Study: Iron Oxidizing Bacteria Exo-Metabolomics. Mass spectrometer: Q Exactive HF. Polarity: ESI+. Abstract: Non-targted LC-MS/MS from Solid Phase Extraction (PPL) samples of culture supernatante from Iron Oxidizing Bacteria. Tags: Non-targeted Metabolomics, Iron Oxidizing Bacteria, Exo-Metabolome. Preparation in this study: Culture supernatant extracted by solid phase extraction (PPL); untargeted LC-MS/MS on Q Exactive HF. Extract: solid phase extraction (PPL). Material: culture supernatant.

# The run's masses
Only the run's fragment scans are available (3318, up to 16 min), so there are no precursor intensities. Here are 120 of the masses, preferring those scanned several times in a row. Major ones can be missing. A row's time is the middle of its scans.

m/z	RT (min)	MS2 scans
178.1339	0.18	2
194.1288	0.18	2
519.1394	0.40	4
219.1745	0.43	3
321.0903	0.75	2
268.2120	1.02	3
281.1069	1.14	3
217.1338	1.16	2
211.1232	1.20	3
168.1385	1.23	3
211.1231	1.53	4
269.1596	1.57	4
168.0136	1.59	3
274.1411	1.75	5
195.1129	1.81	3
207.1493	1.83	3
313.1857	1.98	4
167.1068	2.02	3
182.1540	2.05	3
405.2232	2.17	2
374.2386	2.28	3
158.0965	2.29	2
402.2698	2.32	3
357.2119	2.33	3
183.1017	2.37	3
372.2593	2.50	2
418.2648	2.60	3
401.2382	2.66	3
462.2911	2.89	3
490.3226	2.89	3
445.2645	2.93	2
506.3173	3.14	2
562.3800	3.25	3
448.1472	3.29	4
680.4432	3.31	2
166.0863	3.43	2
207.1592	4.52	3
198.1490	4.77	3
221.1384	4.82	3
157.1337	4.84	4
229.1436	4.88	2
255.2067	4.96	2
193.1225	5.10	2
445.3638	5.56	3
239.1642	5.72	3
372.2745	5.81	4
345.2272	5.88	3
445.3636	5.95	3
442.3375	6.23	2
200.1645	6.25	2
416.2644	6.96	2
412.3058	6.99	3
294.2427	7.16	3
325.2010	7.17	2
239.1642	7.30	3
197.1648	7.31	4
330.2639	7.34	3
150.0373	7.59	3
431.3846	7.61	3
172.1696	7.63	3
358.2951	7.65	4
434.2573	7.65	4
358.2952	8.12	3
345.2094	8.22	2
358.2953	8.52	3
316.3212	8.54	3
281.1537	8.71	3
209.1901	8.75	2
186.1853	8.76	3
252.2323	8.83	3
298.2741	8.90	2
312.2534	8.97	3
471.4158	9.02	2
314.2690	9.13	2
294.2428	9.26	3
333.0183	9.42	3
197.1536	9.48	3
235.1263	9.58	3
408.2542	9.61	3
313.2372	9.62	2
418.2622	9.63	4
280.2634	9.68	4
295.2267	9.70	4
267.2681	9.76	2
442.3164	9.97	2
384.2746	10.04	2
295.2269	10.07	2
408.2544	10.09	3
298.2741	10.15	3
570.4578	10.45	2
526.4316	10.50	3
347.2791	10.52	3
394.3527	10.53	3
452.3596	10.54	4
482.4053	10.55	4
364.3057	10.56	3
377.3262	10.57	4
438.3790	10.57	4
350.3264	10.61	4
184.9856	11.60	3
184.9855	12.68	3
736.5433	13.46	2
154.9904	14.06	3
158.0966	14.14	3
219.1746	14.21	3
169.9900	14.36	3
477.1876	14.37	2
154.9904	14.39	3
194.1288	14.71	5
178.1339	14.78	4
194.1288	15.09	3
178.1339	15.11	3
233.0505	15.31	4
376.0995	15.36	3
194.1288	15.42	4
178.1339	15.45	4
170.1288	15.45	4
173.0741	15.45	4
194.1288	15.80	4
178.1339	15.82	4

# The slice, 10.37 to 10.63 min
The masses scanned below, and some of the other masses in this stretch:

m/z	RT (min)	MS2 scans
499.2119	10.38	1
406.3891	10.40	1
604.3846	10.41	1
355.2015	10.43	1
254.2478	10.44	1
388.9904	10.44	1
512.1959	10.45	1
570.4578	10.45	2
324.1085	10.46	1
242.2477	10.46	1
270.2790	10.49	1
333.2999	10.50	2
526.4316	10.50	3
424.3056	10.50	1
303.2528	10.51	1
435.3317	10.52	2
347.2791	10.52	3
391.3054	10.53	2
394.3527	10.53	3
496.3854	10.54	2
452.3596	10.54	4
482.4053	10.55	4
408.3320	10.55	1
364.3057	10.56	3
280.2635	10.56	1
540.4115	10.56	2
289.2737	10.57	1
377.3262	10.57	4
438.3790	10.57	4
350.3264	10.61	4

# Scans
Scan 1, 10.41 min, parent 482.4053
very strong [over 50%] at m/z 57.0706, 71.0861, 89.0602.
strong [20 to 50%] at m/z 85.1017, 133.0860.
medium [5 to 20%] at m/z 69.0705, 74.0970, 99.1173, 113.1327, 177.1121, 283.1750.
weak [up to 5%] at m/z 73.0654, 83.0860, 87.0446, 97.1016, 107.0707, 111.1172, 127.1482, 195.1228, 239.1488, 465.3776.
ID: Likely formula C25H52O7 ([M+NH4]+, ion C25H56NO7+). Likely class: Organooxygen compounds.
Peak formulas, by exact mass: m/z 57.0706 C4H9+; m/z 69.0705 C5H9+; m/z 71.0861 C5H11+; m/z 85.1017 C6H13+; m/z 99.1173 C7H15+; m/z 113.1327 C8H17+

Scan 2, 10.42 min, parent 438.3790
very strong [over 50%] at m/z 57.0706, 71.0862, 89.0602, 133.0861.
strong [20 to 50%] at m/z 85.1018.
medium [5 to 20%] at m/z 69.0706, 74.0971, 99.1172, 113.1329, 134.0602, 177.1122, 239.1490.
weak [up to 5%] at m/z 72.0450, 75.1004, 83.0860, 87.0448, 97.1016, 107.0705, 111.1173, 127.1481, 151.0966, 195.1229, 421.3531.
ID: Likely formula C23H48O6 ([M+NH4]+, ion C23H52NO6+).
Peak formulas, by exact mass: m/z 57.0706 C4H9+; m/z 69.0706 C5H9+; m/z 71.0862 C5H11+; m/z 85.1018 C6H13+; m/z 99.1172 C7H15+; m/z 113.1329 C8H17+; m/z 239.1490 C10H23O6+; m/z 421.3531 C23H49O6+ (NH3 lost)

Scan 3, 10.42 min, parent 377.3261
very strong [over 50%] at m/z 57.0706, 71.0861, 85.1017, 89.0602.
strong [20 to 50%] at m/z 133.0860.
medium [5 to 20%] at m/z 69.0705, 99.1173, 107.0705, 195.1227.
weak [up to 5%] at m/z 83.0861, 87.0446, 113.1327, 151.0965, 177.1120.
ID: Tentatively 2-[2-[2-(2-tridecoxyethoxy)ethoxy]ethoxy]ethanol, CCCCCCCCCCCCCOCCOCCOCCOCCO or a related isomer (C21H44O5, [M+H]+). Likely class: Organooxygen compounds.
Peak formulas, by exact mass: m/z 57.0706 C4H9+; m/z 69.0705 C5H9+; m/z 71.0861 C5H11+; m/z 85.1017 C6H13+; m/z 99.1173 C7H15+; m/z 107.0705 C4H11O3+; m/z 151.0965 C6H15O4+; m/z 195.1227 C8H19O5+

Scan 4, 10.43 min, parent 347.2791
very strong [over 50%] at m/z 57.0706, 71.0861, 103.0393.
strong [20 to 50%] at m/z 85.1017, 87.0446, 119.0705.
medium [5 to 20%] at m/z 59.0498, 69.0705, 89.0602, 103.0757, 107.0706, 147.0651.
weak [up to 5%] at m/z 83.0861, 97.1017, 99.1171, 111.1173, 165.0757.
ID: Likely formula C19H38O5 ([M+H]+, ion C19H39O5+).
Possible structures for C19H38O5 [M+H]+ (probability): 2-[2-(2-tridecoxyethoxy)ethoxy]acetic acid, CCCCCCCCCCCCCOCCOCCOCC(=O)O 48%; none of these 52%
Peak formulas, by exact mass: m/z 57.0706 C4H9+; m/z 59.0498 C3H7O+; m/z 69.0705 C5H9+; m/z 71.0861 C5H11+; m/z 85.1017 C6H13+; m/z 87.0446 C4H7O2+; m/z 103.0393 C4H7O3+; m/z 103.0757 C5H11O2+; m/z 107.0706 C4H11O3+; m/z 119.0705 C5H11O3+; m/z 147.0651 C6H11O4+

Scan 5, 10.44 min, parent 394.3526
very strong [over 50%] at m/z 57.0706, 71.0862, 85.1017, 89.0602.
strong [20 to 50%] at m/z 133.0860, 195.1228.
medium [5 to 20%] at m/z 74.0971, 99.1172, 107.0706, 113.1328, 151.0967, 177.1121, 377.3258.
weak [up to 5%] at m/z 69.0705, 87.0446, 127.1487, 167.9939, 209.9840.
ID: Elutes with scan 3, and the two masses fit one molecule, C21H44O5, as [M+H]+ there and [M+NH4]+ here. So this ion is probably C21H48NO5+.
Peak formulas, by exact mass: m/z 57.0706 C4H9+; m/z 69.0705 C5H9+; m/z 71.0862 C5H11+; m/z 85.1017 C6H13+; m/z 99.1172 C7H15+; m/z 107.0706 C4H11O3+; m/z 113.1328 C8H17+; m/z 151.0967 C6H15O4+; m/z 195.1228 C8H19O5+

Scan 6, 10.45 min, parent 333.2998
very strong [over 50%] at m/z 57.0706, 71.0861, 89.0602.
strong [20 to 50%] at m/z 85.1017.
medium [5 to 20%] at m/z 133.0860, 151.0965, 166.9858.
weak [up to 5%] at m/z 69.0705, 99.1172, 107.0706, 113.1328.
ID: Tentatively 2-[2-(2-tridecoxyethoxy)ethoxy]ethanol, CCCCCCCCCCCCCOCCOCCOCCO or a related isomer (C19H40O4, [M+H]+).
Peak formulas, by exact mass: m/z 57.0706 C4H9+; m/z 71.0861 C5H11+; m/z 85.1017 C6H13+; m/z 151.0965 C6H15O4+

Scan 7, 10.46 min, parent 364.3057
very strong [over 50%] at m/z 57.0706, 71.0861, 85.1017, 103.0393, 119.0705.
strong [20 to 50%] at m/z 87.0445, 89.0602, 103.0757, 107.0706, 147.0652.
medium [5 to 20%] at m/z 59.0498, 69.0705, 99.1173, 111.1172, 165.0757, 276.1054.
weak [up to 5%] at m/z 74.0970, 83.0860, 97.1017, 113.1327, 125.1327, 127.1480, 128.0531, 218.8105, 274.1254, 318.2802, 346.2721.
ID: Elutes with scan 4, and together they fit one molecule, C19H38O5, as [M+H]+ there and [M+NH4]+ here. That would make the ion C19H42NO5+.
Possible structures for C19H38O5 [M+NH4]+ (probability): 2-[2-(2-tridecoxyethoxy)ethoxy]acetic acid, CCCCCCCCCCCCCOCCOCCOCC(=O)O 36%; none of these 64%
Peak formulas, by exact mass: m/z 57.0706 C4H9+; m/z 59.0498 C3H7O+; m/z 69.0705 C5H9+; m/z 71.0861 C5H11+; m/z 85.1017 C6H13+; m/z 87.0445 C4H7O2+; m/z 99.1173 C7H15+; m/z 103.0393 C4H7O3+; m/z 103.0757 C5H11O2+; m/z 107.0706 C4H11O3+; m/z 111.1172 C8H15+; m/z 113.1327 C8H17+; m/z 119.0705 C5H11O3+; m/z 147.0652 C6H11O4+; m/z 165.0757 C6H13O5+

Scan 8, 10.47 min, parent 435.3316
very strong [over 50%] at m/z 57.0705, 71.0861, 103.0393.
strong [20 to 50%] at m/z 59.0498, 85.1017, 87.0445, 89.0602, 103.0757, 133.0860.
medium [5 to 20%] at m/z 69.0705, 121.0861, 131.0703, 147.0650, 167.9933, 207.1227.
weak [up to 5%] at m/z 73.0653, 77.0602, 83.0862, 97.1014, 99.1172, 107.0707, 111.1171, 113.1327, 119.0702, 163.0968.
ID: Likely formula C23H46O7 ([M+H]+, ion C23H47O7+).
Possible structures for C23H46O7 [M+H]+ (probability): CCCCCCCCCCCCCOC(=O)COCCOCCOCCOCCO 26%; CCCCCCCCCCCCCOCCOCCOCCOCCOCC(=O)O 7%; none of these 67%
Peak formulas, by exact mass: m/z 57.0705 C4H9+; m/z 59.0498 C3H7O+; m/z 69.0705 C5H9+; m/z 71.0861 C5H11+; m/z 85.1017 C6H13+; m/z 87.0445 C4H7O2+; m/z 89.0602 C4H9O2+; m/z 103.0393 C4H7O3+; m/z 103.0757 C5H11O2+; m/z 121.0861 C5H13O3+; m/z 131.0703 C6H11O3+; m/z 133.0860 C6H13O3+; m/z 147.0650 C6H11O4+; m/z 207.1227 C9H19O5+

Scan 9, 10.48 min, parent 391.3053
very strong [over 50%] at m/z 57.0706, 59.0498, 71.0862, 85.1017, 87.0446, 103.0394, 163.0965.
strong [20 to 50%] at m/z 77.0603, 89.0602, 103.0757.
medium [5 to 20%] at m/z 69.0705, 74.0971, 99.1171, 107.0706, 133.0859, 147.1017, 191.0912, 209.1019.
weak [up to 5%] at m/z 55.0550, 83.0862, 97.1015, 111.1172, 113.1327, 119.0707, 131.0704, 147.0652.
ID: Likely formula C21H42O6 ([M+H]+, ion C21H43O6+).
Possible structures for C21H42O6 [M+H]+ (probability): 2-[2-[2-(2-tridecoxyethoxy)ethoxy]ethoxy]acetic acid, CCCCCCCCCCCCCOCCOCCOCCOCC(=O)O 18%; tridecyl 2-[2-[2-(2-hydroxyethoxy)ethoxy]ethoxy]acetate, CCCCCCCCCCCCCOC(=O)COCCOCCOCCO 9%; none of these 73%
Peak formulas, by exact mass: m/z 57.0706 C4H9+; m/z 59.0498 C3H7O+; m/z 69.0705 C5H9+; m/z 71.0862 C5H11+; m/z 77.0603 C3H9O2+; m/z 83.0862 C6H11+; m/z 85.1017 C6H13+; m/z 87.0446 C4H7O2+; m/z 99.1171 C7H15+; m/z 103.0394 C4H7O3+; m/z 103.0757 C5H11O2+; m/z 107.0706 C4H11O3+; m/z 111.1172 C8H15+; m/z 147.1017 C7H15O3+; m/z 163.0965 C7H15O4+; m/z 191.0912 C8H15O5+; m/z 209.1019 C8H17O6+

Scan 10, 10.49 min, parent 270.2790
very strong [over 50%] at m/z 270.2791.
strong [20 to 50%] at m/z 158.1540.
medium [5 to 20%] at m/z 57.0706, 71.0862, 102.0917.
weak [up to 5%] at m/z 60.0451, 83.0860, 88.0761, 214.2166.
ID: Likely formula C17H35NO ([M+H]+, ion C17H36NO+).
Possible structures for C17H35NO [M+H]+ (probability): N-(2-ethylhexyl)-3,5,5-trimethylhexanamide, CCCCC(CC)CNC(=O)CC(C)CC(C)(C)C 15%; CCCCCCCCNC(=O)CC(C)CC(C)(C)C (in silico) 3%; none of these 82%
Peak formulas, by exact mass: m/z 57.0706 C4H9+; m/z 60.0451 C2H6NO+; m/z 71.0862 C5H11+; m/z 102.0917 C5H12NO+; m/z 158.1540 C9H20NO+; m/z 214.2166 C13H28NO+ (C4H8 lost); m/z 270.2791 C17H36NO+ (precursor)

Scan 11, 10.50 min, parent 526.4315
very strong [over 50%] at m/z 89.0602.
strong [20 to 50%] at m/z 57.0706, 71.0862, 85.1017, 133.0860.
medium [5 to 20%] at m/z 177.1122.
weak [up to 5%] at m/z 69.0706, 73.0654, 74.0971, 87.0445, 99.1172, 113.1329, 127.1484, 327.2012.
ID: Tentatively CCCCCCCCCCCCCOCCOCCOCCOCCOCCOCCOCCO or a related isomer (C27H56O8, [M+NH4]+). Likely class: Organooxygen compounds.
Peak formulas, by exact mass: m/z 57.0706 C4H9+; m/z 71.0862 C5H11+; m/z 85.1017 C6H13+

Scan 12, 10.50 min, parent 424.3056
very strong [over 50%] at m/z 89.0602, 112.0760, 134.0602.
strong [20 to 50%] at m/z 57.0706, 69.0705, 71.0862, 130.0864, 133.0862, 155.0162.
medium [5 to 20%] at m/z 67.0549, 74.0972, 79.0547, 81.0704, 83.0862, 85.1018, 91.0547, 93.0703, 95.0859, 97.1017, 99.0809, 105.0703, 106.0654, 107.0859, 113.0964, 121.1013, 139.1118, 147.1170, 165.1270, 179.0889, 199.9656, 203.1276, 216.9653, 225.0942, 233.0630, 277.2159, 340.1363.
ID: Best ion formula, uncertain: C24H42NO5+.
Peak formulas, by exact mass: m/z 57.0706 C4H9+; m/z 67.0549 C5H7+; m/z 69.0705 C5H9+; m/z 71.0862 C5H11+; m/z 74.0972 C4H12N+; m/z 79.0547 C6H7+; m/z 81.0704 C6H9+; m/z 83.0862 C6H11+; m/z 85.1018 C6H13+; m/z 91.0547 C7H7+; m/z 93.0703 C7H9+; m/z 95.0859 C7H11+; m/z 97.1017 C7H13+; m/z 99.0809 C6H11O+; m/z 105.0703 C8H9+; m/z 106.0654 C7H8N+; m/z 107.0859 C8H11+; m/z 112.0760 C6H10NO+; m/z 113.0964 C7H13O+; m/z 121.1013 C9H13+; m/z 130.0864 C6H12NO2+; m/z 134.0602 C8H8NO+; m/z 139.1118 C9H15O+; m/z 147.1170 C11H15+; m/z 165.1270 C11H17O+; m/z 203.1276 C10H19O4+

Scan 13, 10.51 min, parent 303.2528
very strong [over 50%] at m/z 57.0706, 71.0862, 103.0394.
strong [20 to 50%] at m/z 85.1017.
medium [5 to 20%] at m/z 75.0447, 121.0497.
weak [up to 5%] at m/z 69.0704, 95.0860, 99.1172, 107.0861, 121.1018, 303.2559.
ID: Likely formula C17H34O4 ([M+H]+, ion C17H35O4+).
Peak formulas, by exact mass: m/z 57.0706 C4H9+; m/z 71.0862 C5H11+; m/z 75.0447 C3H7O2+; m/z 85.1017 C6H13+; m/z 103.0394 C4H7O3+; m/z 121.0497 C4H9O4+; m/z 303.2559 C17H35O4+ (precursor)

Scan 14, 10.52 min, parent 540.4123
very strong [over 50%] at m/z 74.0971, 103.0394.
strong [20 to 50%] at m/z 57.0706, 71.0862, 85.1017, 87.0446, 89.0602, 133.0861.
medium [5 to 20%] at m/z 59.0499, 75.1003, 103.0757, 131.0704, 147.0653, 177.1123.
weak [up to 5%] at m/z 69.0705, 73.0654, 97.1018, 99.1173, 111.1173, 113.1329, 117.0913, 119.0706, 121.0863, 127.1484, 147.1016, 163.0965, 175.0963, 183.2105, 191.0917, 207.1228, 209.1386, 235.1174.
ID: Ion formula C27H58NO9+; adduct and structure open. Likely class: Carboxylic acids and derivatives.
Peak formulas, by exact mass: m/z 57.0706 C4H9+; m/z 59.0499 C3H7O+; m/z 69.0705 C5H9+; m/z 71.0862 C5H11+; m/z 73.0654 C4H9O+; m/z 85.1017 C6H13+; m/z 87.0446 C4H7O2+; m/z 89.0602 C4H9O2+; m/z 99.1173 C7H15+; m/z 103.0394 C4H7O3+; m/z 103.0757 C5H11O2+; m/z 131.0704 C6H11O3+; m/z 133.0861 C6H13O3+; m/z 147.0653 C6H11O4+; m/z 177.1123 C8H17O4+

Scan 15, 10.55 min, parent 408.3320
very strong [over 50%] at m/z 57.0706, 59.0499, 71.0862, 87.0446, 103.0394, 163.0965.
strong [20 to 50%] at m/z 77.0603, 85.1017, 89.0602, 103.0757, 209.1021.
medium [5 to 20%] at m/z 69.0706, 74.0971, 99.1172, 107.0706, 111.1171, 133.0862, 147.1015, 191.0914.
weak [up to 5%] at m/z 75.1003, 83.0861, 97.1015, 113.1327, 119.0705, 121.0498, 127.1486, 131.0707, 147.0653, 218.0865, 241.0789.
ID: Appears at about the same time as scan 9, and together they fit one molecule, C21H42O6, as [M+H]+ there and [M+NH4]+ here. That would make the ion C21H46NO6+.
Peak formulas, by exact mass: m/z 57.0706 C4H9+; m/z 59.0499 C3H7O+; m/z 69.0706 C5H9+; m/z 71.0862 C5H11+; m/z 77.0603 C3H9O2+; m/z 85.1017 C6H13+; m/z 87.0446 C4H7O2+; m/z 99.1172 C7H15+; m/z 103.0394 C4H7O3+; m/z 103.0757 C5H11O2+; m/z 107.0706 C4H11O3+; m/z 111.1171 C8H15+; m/z 113.1327 C8H17+; m/z 147.0653 C6H11O4+; m/z 147.1015 C7H15O3+; m/z 163.0965 C7H15O4+; m/z 191.0914 C8H15O5+; m/z 209.1021 C8H17O6+

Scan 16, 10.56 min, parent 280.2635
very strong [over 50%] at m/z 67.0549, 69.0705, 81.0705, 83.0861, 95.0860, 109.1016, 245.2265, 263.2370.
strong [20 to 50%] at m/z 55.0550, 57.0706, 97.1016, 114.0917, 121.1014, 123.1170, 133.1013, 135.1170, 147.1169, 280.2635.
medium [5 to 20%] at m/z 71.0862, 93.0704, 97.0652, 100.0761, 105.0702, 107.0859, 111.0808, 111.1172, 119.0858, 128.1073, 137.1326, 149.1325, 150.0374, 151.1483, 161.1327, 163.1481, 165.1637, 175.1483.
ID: Ion formula C18H34NO+; adduct and structure open. Likely class: Fatty Acyls.
Peak formulas, by exact mass: m/z 55.0550 C4H7+; m/z 57.0706 C4H9+; m/z 67.0549 C5H7+; m/z 69.0705 C5H9+; m/z 71.0862 C5H11+; m/z 81.0705 C6H9+; m/z 83.0861 C6H11+; m/z 93.0704 C7H9+; m/z 95.0860 C7H11+; m/z 97.0652 C6H9O+; m/z 97.1016 C7H13+; m/z 100.0761 C5H10NO+; m/z 105.0702 C8H9+; m/z 107.0859 C8H11+; m/z 109.1016 C8H13+; m/z 111.0808 C7H11O+; m/z 111.1172 C8H15+; m/z 114.0917 C6H12NO+; m/z 119.0858 C9H11+; m/z 121.1014 C9H13+; m/z 123.1170 C9H15+; m/z 128.1073 C7H14NO+; m/z 133.1013 C10H13+; m/z 135.1170 C10H15+; m/z 137.1326 C10H17+; m/z 147.1169 C11H15+; m/z 149.1325 C11H17+; m/z 151.1483 C11H19+; m/z 163.1481 C12H19+; m/z 165.1637 C12H21+; m/z 245.2265 C18H29+ (H2O + NH3 lost); m/z 263.2370 C18H31O+ (NH3 lost); m/z 280.2635 C18H34NO+ (precursor)

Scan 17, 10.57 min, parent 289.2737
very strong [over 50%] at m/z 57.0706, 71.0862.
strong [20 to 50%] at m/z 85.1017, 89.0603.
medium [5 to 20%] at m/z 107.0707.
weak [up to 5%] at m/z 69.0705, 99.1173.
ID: Likely formula C17H36O3 ([M+H]+, ion C17H37O3+). Likely class: Organooxygen compounds.
Possible structures for C17H36O3 [M+H]+ (probability): 2-(2-tridecoxyethoxy)ethanol, CCCCCCCCCCCCCOCCOCCO 27%; none of these 73%
Peak formulas, by exact mass: m/z 57.0706 C4H9+; m/z 71.0862 C5H11+; m/z 85.1017 C6H13+; m/z 107.0707 C4H11O3+

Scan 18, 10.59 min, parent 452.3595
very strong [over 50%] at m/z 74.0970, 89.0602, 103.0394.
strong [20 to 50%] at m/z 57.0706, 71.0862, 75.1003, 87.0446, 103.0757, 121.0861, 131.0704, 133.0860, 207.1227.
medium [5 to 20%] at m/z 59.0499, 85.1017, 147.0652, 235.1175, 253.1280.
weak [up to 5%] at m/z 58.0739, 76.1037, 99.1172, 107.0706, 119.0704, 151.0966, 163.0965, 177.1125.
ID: Comes out with scan 8, and together they fit one molecule, C23H46O7, as [M+H]+ there and [M+NH4]+ here. Going by this scan only: By mass alone: 133.0860 C6H13O3+, 131.0704 C6H11O3+, 121.0861 C5H13O3+, 103.0757 C5H11O2+, 103.0394 C4H7O3+, 89.0602 C4H9O2+, 87.0446 C4H7O2+, 85.1017 C6H13+, 74.0970 C4H12N+, 71.0862 C5H11+. Often a marker: 133.0860 (polyethylene glycol unit), 89.0602 (polyethylene glycol unit); isomers are possible. No confident formula. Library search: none.

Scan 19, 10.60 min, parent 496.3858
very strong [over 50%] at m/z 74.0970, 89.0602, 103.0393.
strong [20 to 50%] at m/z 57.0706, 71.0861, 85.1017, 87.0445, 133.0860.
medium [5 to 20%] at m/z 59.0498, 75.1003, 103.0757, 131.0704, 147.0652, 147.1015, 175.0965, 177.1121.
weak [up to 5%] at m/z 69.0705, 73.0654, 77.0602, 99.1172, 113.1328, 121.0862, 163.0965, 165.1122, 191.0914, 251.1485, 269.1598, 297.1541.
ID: Ion formula C25H54NO8+; adduct and structure open. Likely class: Carboxylic acids and derivatives.
Peak formulas, by exact mass: m/z 57.0706 C4H9+; m/z 59.0498 C3H7O+; m/z 71.0861 C5H11+; m/z 85.1017 C6H13+; m/z 87.0445 C4H7O2+; m/z 89.0602 C4H9O2+; m/z 103.0393 C4H7O3+; m/z 103.0757 C5H11O2+; m/z 131.0704 C6H11O3+; m/z 133.0860 C6H13O3+; m/z 147.0652 C6H11O4+; m/z 147.1015 C7H15O3+; m/z 163.0965 C7H15O4+; m/z 175.0965 C8H15O4+; m/z 177.1121 C8H17O4+

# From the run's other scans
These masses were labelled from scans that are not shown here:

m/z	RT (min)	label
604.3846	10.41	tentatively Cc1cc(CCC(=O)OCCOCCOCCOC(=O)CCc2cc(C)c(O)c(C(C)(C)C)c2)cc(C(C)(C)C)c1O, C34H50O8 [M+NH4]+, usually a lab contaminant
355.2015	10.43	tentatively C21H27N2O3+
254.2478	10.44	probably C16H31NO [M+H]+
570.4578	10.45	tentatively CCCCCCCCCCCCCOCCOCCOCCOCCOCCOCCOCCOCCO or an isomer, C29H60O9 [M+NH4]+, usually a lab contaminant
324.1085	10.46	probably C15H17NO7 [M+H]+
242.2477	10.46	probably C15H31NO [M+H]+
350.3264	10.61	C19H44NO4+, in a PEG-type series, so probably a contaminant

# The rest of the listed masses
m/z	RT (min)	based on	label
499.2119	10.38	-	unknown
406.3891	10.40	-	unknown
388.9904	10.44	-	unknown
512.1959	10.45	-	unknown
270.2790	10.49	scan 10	probably C17H35NO [M+H]+
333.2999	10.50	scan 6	tentatively 2-[2-(2-tridecoxyethoxy)ethoxy]ethanol or an isomer, C19H40O4 [M+H]+, usually a lab contaminant
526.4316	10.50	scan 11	tentatively CCCCCCCCCCCCCOCCOCCOCCOCCOCCOCCOCCO or an isomer, C27H56O8 [M+NH4]+, usually a lab contaminant
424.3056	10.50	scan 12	tentatively C24H42NO5+
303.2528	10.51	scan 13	probably C17H34O4 [M+H]+
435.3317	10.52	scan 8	probably C23H46O7 [M+H]+
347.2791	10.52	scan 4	probably C19H38O5 [M+H]+
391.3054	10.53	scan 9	probably C21H42O6 [M+H]+
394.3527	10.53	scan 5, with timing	probably [M+NH4]+ of the molecule that gives 377.3262 (C21H44O5), usually a lab contaminant
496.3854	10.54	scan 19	C25H54NO8+, in a PEG-type series, so probably a contaminant
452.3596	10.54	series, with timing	probably [M+NH4]+ of the molecule that gives 435.3317 (C23H46O7)
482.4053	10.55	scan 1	probably C25H52O7 [M+NH4]+, in a PEG-type series, so probably a contaminant
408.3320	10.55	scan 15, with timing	probably [M+NH4]+ of the molecule that gives 391.3054 (C21H42O6)
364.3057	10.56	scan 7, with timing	probably [M+NH4]+ of the molecule that gives 347.2791 (C19H38O5)
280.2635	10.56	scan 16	C18H34NO+
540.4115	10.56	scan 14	C27H58NO9+, in a PEG-type series, so probably a contaminant
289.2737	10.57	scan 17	probably C17H36O3 [M+H]+
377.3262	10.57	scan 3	tentatively 2-[2-[2-(2-tridecoxyethoxy)ethoxy]ethoxy]ethanol or an isomer, C21H44O5 [M+H]+, usually a lab contaminant
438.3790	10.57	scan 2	probably C23H48O6 [M+NH4]+, in a PEG-type series, so probably a contaminant

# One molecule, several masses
- At 10.52 min, 2 masses probably come from one molecule, C23H46O7: 435.3317 [M+H]+ and 452.3596 [M+NH4]+.
- At 10.52 min, 2 masses probably come from one molecule, C19H38O5: 347.2791 [M+H]+ and 364.3057 [M+NH4]+.
- At 10.53 min, 2 masses probably come from one molecule, C21H42O6: 391.3054 [M+H]+ and 408.3320 [M+NH4]+.
- At 10.57 min, 2 masses probably come from one molecule, tentatively 2-[2-[2-(2-tridecoxyethoxy)ethoxy]ethoxy]ethanol or an isomer (C21H44O5), usually a lab contaminant: 377.3262 [M+H]+ and 394.3527 [M+NH4]+.